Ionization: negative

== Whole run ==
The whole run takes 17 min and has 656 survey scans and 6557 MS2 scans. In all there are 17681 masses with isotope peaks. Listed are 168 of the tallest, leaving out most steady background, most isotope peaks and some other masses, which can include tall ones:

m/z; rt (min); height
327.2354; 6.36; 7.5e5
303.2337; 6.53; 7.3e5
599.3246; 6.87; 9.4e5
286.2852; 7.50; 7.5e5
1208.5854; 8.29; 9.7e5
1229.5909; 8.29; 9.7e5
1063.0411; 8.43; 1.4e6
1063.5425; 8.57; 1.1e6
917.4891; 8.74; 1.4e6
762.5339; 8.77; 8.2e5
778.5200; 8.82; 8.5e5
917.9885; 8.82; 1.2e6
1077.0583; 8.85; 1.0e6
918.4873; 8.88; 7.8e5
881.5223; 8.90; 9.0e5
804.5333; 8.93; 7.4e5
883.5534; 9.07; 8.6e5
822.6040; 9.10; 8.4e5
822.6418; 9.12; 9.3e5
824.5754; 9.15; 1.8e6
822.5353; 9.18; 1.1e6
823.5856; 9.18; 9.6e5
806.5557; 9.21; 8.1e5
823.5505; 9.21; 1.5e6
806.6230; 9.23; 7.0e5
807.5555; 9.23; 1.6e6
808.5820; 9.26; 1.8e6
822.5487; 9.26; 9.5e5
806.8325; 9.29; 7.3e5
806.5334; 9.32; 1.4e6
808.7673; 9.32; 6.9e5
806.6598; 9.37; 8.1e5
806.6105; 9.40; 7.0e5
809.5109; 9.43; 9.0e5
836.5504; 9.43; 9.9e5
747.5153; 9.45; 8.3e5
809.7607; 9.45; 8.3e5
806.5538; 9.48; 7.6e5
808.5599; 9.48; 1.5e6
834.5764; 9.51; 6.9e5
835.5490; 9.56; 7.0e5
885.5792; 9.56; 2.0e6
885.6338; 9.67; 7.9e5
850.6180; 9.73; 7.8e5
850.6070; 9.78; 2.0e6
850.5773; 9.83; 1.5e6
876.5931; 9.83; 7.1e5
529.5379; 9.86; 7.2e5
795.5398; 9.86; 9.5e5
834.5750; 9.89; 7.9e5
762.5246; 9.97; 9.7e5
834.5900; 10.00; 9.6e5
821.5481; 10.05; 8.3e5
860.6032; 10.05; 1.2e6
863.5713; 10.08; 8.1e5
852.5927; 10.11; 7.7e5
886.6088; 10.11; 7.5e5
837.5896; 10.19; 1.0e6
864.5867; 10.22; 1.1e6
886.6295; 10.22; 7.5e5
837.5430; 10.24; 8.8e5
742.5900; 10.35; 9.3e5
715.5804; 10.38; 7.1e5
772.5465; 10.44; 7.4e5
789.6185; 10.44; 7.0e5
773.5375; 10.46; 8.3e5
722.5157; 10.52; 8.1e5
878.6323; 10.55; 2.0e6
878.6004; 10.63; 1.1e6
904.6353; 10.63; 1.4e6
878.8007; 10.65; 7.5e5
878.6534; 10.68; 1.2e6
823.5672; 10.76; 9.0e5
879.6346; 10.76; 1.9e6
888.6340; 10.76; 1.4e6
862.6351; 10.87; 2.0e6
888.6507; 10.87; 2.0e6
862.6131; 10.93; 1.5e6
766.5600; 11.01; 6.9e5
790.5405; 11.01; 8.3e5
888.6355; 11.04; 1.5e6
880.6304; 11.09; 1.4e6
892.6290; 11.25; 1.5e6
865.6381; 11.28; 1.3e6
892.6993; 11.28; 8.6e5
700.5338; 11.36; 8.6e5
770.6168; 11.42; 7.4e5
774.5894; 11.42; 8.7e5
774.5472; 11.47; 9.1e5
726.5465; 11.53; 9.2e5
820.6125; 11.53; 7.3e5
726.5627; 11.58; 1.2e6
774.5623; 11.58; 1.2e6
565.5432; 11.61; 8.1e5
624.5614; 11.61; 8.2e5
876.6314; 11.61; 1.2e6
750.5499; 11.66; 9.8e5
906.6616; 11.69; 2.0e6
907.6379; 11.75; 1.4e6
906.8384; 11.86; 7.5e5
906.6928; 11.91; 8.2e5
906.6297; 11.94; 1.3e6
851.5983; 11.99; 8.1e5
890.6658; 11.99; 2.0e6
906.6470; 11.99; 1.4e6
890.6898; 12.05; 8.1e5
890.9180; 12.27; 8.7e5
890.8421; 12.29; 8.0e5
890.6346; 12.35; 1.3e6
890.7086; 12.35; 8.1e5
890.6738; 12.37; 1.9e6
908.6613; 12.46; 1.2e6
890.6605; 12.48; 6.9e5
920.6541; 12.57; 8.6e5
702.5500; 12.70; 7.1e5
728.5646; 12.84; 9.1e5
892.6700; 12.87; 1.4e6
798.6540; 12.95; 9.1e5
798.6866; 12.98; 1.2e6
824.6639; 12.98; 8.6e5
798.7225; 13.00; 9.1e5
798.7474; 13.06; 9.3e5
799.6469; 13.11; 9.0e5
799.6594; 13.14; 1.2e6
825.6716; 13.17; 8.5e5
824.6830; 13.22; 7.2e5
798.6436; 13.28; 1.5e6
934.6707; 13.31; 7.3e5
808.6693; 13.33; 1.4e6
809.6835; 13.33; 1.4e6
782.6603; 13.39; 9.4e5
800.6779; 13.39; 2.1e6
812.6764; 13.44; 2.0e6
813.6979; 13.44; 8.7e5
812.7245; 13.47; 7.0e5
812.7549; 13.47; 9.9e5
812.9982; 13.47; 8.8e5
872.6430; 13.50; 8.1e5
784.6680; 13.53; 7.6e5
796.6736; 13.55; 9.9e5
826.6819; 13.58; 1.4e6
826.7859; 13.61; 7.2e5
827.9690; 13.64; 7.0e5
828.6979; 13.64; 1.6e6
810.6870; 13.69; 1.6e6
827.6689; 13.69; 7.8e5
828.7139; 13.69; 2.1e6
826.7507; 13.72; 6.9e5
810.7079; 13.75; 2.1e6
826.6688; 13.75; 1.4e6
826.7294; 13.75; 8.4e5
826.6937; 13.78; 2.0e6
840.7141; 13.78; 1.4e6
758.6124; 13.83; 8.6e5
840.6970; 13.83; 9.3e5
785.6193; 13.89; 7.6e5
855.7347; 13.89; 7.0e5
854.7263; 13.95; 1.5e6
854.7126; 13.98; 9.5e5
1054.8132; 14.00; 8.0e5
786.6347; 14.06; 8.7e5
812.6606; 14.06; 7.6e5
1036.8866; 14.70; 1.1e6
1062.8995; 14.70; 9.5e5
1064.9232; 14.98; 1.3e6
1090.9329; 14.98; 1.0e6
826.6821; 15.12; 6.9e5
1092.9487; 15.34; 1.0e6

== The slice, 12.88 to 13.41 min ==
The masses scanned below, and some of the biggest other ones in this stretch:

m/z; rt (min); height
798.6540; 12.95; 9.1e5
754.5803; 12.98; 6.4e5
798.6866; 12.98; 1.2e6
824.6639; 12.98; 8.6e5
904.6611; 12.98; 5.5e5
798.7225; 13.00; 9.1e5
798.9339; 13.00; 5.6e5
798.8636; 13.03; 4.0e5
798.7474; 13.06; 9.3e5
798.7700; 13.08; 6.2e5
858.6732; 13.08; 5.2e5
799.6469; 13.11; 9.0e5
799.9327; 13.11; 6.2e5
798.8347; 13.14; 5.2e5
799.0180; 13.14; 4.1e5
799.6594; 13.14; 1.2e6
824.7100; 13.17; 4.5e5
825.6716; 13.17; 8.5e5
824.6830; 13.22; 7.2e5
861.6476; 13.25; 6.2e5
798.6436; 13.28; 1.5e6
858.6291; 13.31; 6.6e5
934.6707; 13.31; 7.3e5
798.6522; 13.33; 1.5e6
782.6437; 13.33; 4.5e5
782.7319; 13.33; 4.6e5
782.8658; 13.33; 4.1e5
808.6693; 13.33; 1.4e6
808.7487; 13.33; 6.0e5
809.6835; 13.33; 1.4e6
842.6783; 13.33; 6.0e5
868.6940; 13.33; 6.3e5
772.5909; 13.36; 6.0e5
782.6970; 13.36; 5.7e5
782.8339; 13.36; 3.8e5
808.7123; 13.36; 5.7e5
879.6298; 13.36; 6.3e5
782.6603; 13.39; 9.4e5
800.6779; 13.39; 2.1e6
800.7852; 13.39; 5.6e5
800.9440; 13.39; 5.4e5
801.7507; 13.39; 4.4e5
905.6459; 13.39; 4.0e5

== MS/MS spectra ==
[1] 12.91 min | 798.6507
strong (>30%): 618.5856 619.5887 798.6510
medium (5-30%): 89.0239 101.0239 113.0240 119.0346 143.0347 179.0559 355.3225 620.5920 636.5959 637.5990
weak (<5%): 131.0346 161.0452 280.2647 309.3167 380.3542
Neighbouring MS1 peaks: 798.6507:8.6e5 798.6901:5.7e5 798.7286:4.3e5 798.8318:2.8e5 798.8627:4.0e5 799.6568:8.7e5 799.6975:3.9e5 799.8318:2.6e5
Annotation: Likely formula C46H89NO9 ([M-H]-, ion C46H88NO9-).
Annotated peaks: m/z 89.0239 C3H5O3- | m/z 101.0239 C4H5O3- | m/z 113.0240 C5H5O3- | m/z 119.0346 C4H7O4- | m/z 131.0346 C5H7O4- | m/z 143.0347 C6H7O4- | m/z 161.0452 C6H9O5- | m/z 179.0559 C6H11O6- | m/z 280.2647 C18H34NO- | m/z 309.3167 C21H41O- | m/z 355.3225 C22H43O3- | m/z 380.3542 C24H46NO2- | m/z 618.5856 C40H76NO3- | m/z 636.5959 C40H78NO4- | m/z 798.6510 C46H88NO9- (precursor)

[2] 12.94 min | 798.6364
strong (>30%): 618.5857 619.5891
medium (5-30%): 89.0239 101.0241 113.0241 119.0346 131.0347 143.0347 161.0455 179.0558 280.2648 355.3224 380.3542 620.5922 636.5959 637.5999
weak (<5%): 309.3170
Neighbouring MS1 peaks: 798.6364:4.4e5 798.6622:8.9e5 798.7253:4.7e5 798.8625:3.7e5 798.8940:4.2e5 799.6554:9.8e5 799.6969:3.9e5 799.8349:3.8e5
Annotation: Reads as multiply charged ion. Another ion of the same compound would help confirm this. The spectrum may be mixed.

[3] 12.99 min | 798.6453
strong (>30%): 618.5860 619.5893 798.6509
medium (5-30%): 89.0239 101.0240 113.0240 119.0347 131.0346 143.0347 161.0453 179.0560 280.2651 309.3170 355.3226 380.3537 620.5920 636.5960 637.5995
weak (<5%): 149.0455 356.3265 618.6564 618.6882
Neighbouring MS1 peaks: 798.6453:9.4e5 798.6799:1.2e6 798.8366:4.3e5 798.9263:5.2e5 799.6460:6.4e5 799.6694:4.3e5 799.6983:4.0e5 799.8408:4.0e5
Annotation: Reads as multiply charged ion. Another ion of the same compound would help confirm this. The spectrum may be mixed.

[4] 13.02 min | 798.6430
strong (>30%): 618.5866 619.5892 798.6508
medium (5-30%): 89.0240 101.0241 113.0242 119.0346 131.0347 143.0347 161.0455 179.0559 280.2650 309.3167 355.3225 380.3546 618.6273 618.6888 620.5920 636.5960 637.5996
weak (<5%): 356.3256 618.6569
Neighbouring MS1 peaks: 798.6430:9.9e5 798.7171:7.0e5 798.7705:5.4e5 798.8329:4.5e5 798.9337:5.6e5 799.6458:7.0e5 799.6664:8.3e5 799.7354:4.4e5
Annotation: Reads as multiply charged ion. Another ion of the same compound would help confirm this. The spectrum may be mixed.

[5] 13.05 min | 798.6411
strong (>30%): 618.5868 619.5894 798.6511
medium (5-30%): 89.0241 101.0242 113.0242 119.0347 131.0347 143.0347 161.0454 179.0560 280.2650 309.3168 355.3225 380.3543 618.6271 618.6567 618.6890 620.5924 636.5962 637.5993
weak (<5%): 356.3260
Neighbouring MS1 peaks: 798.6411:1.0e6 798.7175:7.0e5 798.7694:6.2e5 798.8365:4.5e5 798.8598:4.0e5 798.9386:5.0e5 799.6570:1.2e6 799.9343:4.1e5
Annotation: Reads as multiply charged ion. Another ion of the same compound would help confirm this. The spectrum may be mixed.

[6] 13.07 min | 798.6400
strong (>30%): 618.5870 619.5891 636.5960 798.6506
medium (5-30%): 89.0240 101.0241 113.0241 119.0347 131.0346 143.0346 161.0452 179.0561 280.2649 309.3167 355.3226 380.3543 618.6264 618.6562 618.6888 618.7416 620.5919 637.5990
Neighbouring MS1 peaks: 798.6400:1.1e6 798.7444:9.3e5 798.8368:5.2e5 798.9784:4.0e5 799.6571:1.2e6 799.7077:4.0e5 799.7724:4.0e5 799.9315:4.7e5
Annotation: Reads as multiply charged ion. Another ion of the same compound would help confirm this. The spectrum may be mixed.

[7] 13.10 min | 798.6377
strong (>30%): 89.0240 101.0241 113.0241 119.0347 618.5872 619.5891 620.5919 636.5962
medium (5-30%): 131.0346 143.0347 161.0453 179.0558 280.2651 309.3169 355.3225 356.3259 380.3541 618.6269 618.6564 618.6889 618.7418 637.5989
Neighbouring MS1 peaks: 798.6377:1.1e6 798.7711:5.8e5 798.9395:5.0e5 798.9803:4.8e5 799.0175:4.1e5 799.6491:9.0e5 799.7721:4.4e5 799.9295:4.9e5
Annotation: Reads as multiply charged ion. Another ion of the same compound would help confirm this. The spectrum may be mixed.

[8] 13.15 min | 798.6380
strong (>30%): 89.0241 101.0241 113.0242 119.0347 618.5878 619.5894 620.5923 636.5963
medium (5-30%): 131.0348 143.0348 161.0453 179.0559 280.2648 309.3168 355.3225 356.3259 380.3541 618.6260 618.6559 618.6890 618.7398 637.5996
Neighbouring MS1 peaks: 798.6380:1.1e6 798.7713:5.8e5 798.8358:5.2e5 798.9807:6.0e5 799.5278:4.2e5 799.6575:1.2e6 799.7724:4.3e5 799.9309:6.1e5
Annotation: Reads as multiply charged ion. Another ion of the same compound would help confirm this. The spectrum may be mixed.

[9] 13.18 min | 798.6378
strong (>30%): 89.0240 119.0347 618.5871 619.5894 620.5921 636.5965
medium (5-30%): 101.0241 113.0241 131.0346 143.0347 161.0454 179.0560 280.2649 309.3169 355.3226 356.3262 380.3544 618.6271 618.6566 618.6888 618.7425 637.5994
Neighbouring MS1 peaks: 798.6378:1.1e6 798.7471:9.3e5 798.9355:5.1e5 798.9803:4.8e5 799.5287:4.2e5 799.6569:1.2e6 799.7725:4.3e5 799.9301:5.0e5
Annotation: Reads as multiply charged ion. Another ion of the same compound would help confirm this. The spectrum may be mixed.

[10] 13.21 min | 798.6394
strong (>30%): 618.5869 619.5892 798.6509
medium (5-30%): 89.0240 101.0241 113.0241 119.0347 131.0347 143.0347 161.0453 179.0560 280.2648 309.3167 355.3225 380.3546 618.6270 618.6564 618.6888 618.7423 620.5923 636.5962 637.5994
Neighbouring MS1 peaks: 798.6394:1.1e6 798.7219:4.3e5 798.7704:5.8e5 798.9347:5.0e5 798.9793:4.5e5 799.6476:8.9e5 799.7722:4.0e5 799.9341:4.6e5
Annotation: Reads as multiply charged ion. Another ion of the same compound would help confirm this. The spectrum may be mixed.

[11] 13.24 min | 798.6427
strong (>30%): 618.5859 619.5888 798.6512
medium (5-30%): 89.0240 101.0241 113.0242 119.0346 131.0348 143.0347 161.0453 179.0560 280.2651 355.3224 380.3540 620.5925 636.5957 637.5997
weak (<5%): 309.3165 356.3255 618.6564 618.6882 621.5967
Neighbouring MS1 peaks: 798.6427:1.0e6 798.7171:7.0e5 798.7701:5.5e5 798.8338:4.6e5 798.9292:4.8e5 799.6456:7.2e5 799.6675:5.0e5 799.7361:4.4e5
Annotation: Reads as multiply charged ion. Another ion of the same compound would help confirm this. The spectrum may be mixed.

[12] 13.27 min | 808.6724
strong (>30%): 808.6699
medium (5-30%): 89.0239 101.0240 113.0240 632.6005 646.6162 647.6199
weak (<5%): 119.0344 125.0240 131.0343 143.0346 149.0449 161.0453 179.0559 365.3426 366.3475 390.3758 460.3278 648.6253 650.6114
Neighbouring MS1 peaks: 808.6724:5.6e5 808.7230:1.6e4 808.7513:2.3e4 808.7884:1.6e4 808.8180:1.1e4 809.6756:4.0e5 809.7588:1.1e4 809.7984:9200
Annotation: Probably HexCer 42:2;O2, C48H91NO8, as [M-H]-.
Annotated peaks: m/z 89.0239 C3H5O3- | m/z 101.0240 C4H5O3- | m/z 113.0240 C5H5O3- | m/z 119.0344 C4H7O4- | m/z 125.0240 C6H5O3- | m/z 131.0343 C5H7O4- | m/z 143.0346 C6H7O4- | m/z 149.0449 C5H9O5- | m/z 161.0453 C6H9O5- | m/z 179.0559 C6H11O6- | m/z 365.3426 C24H45O2- | m/z 390.3758 C26H48NO- | m/z 460.3278 C24H46NO7- | m/z 632.6005 C41H78NO3- | m/z 646.6162 C42H80NO3- | m/z 650.6114 C41H80NO4- | m/z 808.6699 C48H90NO8- (precursor)

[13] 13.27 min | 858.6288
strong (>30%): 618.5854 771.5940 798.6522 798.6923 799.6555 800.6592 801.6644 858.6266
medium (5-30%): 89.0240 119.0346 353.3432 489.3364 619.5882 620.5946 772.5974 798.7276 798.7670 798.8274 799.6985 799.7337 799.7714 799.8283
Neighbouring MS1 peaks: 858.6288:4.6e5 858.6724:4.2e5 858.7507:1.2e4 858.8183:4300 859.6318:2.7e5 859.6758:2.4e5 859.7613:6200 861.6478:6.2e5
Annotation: Ion formula C47H89NO10P-; adduct and structure open. The spectrum may be mixed.

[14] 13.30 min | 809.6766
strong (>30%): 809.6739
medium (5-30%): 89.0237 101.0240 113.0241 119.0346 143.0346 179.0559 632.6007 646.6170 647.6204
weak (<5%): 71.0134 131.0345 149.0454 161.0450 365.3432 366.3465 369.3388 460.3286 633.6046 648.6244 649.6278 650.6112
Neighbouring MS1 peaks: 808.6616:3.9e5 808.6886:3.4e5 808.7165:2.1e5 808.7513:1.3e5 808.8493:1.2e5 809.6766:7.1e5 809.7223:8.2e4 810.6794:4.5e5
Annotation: Probably HexCer 42:2;O2, C48H91NO8, as [M-H]-. The selected precursor is its M+1 isotope peak.

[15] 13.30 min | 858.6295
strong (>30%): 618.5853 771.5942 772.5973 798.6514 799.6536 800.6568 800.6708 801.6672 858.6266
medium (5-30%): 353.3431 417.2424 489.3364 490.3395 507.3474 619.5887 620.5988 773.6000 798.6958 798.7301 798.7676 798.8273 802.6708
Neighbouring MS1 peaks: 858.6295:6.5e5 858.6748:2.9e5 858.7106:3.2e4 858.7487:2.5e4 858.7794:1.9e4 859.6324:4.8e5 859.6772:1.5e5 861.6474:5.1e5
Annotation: Ion formula C47H89NO10P-; adduct and structure open.

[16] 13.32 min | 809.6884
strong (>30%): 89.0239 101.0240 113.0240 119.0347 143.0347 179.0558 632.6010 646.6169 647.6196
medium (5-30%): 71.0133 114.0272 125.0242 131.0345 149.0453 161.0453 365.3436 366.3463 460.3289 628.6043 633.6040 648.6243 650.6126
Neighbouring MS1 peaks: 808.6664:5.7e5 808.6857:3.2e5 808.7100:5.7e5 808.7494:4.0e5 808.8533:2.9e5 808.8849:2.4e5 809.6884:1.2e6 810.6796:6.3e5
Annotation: Unknown. The spectrum may be mixed.

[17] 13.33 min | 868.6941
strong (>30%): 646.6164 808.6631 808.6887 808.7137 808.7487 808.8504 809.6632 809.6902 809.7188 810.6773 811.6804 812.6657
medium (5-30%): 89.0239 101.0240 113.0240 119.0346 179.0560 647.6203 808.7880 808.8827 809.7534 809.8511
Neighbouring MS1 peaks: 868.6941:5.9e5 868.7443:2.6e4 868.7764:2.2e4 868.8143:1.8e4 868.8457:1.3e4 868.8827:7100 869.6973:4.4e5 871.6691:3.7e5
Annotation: Elutes with scan 12, and together they fit one molecule, C48H91NO8, as [M-H]- there and [M+CH3COO]- here. Probably HexCer 42:2;O2, C48H91NO8, as [M+CH3COO]-.
Annotated peaks: m/z 89.0239 C3H5O3- | m/z 101.0240 C4H5O3- | m/z 113.0240 C5H5O3- | m/z 119.0346 C4H7O4- | m/z 179.0560 C6H11O6- | m/z 646.6164 C42H80NO3- | m/z 808.6631 C48H90NO8- (loss of C2H4O2) | m/z 809.6902 C49H93O8- (loss of CHNO2) | m/z 810.6773 C48H92NO8- (loss of C2H2O2) | m/z 812.6657 C47H90NO9- (loss of C3H4O)

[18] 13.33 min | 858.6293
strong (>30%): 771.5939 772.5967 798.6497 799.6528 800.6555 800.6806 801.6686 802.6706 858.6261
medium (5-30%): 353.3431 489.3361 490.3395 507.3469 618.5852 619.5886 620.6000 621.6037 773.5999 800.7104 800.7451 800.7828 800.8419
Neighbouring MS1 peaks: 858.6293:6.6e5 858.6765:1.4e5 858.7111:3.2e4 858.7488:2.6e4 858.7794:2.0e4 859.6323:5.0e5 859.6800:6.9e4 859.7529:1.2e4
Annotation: Ion formula C47H89NO10P-; adduct and structure open.

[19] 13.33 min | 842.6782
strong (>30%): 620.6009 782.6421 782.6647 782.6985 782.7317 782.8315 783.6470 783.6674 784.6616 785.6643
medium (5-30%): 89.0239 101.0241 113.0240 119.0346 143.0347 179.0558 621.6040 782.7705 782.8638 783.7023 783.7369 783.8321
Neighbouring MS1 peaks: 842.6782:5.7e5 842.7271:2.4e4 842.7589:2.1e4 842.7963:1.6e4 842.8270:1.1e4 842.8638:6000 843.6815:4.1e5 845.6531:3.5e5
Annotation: Likely formula C46H89NO8 ([M+CH3COO]-, ion C48H92NO10-).
Annotated peaks: m/z 89.0239 C3H5O3- | m/z 101.0241 C4H5O3- | m/z 113.0240 C5H5O3- | m/z 119.0346 C4H7O4- | m/z 143.0347 C6H7O4- | m/z 179.0558 C6H11O6- | m/z 620.6009 C40H78NO3- | m/z 783.6674 C47H91O8- (loss of CHNO2) | m/z 784.6616 C46H90NO8- (loss of C2H2O2)

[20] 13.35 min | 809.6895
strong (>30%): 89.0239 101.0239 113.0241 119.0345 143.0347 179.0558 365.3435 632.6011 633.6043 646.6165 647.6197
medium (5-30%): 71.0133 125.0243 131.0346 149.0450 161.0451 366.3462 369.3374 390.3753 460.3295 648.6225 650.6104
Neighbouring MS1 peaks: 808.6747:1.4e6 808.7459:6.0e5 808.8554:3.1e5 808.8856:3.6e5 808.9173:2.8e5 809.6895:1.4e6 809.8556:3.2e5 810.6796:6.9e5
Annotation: Unassigned. The spectrum may be mixed.

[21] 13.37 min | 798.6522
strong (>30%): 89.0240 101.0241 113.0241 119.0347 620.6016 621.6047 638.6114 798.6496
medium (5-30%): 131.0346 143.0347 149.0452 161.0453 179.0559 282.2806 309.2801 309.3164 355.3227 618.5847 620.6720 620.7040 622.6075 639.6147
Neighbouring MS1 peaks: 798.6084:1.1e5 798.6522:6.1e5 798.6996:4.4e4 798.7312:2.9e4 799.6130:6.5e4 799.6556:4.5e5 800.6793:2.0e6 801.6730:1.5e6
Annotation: Neutral losses: C6H12O6 to 618.5847.

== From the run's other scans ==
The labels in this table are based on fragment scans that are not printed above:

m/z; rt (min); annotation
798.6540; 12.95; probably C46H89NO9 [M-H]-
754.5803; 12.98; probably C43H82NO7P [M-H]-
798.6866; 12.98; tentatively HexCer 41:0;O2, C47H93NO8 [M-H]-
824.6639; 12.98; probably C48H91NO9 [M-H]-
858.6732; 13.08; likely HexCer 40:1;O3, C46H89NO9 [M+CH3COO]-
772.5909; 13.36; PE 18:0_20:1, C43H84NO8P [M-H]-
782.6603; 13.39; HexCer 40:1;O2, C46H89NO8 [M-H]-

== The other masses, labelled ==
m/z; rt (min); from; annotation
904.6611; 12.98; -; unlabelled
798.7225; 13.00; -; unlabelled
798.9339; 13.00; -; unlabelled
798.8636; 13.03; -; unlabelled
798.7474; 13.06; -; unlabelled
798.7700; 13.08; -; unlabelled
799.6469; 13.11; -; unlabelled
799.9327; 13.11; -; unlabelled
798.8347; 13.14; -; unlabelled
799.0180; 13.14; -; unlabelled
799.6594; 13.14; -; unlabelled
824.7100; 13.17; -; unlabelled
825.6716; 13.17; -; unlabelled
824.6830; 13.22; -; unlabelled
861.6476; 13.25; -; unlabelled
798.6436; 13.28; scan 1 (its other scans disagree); probably C46H89NO9 [M-H]-
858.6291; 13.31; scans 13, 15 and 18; probably C47H89NO10P- (the spectrum may be mixed)
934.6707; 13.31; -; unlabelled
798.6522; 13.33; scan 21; unlabelled
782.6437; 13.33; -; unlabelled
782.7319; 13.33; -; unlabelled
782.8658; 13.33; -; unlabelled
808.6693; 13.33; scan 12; likely HexCer 42:2;O2, C48H91NO8 [M-H]-
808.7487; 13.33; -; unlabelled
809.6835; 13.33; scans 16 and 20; unlabelled
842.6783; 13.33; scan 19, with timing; probably [M+CH3COO]- of the molecule that gives 782.6603 (HexCer 40:1;O2)
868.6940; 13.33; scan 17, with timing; probably [M+CH3COO]- of the molecule that gives 808.6693 (likely HexCer 42:2;O2)
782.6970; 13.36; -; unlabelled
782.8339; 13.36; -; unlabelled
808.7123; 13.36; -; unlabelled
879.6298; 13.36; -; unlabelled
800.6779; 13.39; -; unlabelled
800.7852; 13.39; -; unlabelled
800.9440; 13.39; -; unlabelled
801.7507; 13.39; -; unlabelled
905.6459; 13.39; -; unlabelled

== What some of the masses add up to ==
- At 13.33 min, 2 masses probably come from one molecule, likely HexCer 42:2;O2 (C48H91NO8): 808.6693 [M-H]- and 868.6940 [M+CH3COO]-.
- At 13.39 min, 2 masses probably come from one molecule, HexCer 40:1;O2 (C46H89NO8): 782.6603 [M-H]- and 842.6783 [M+CH3COO]-.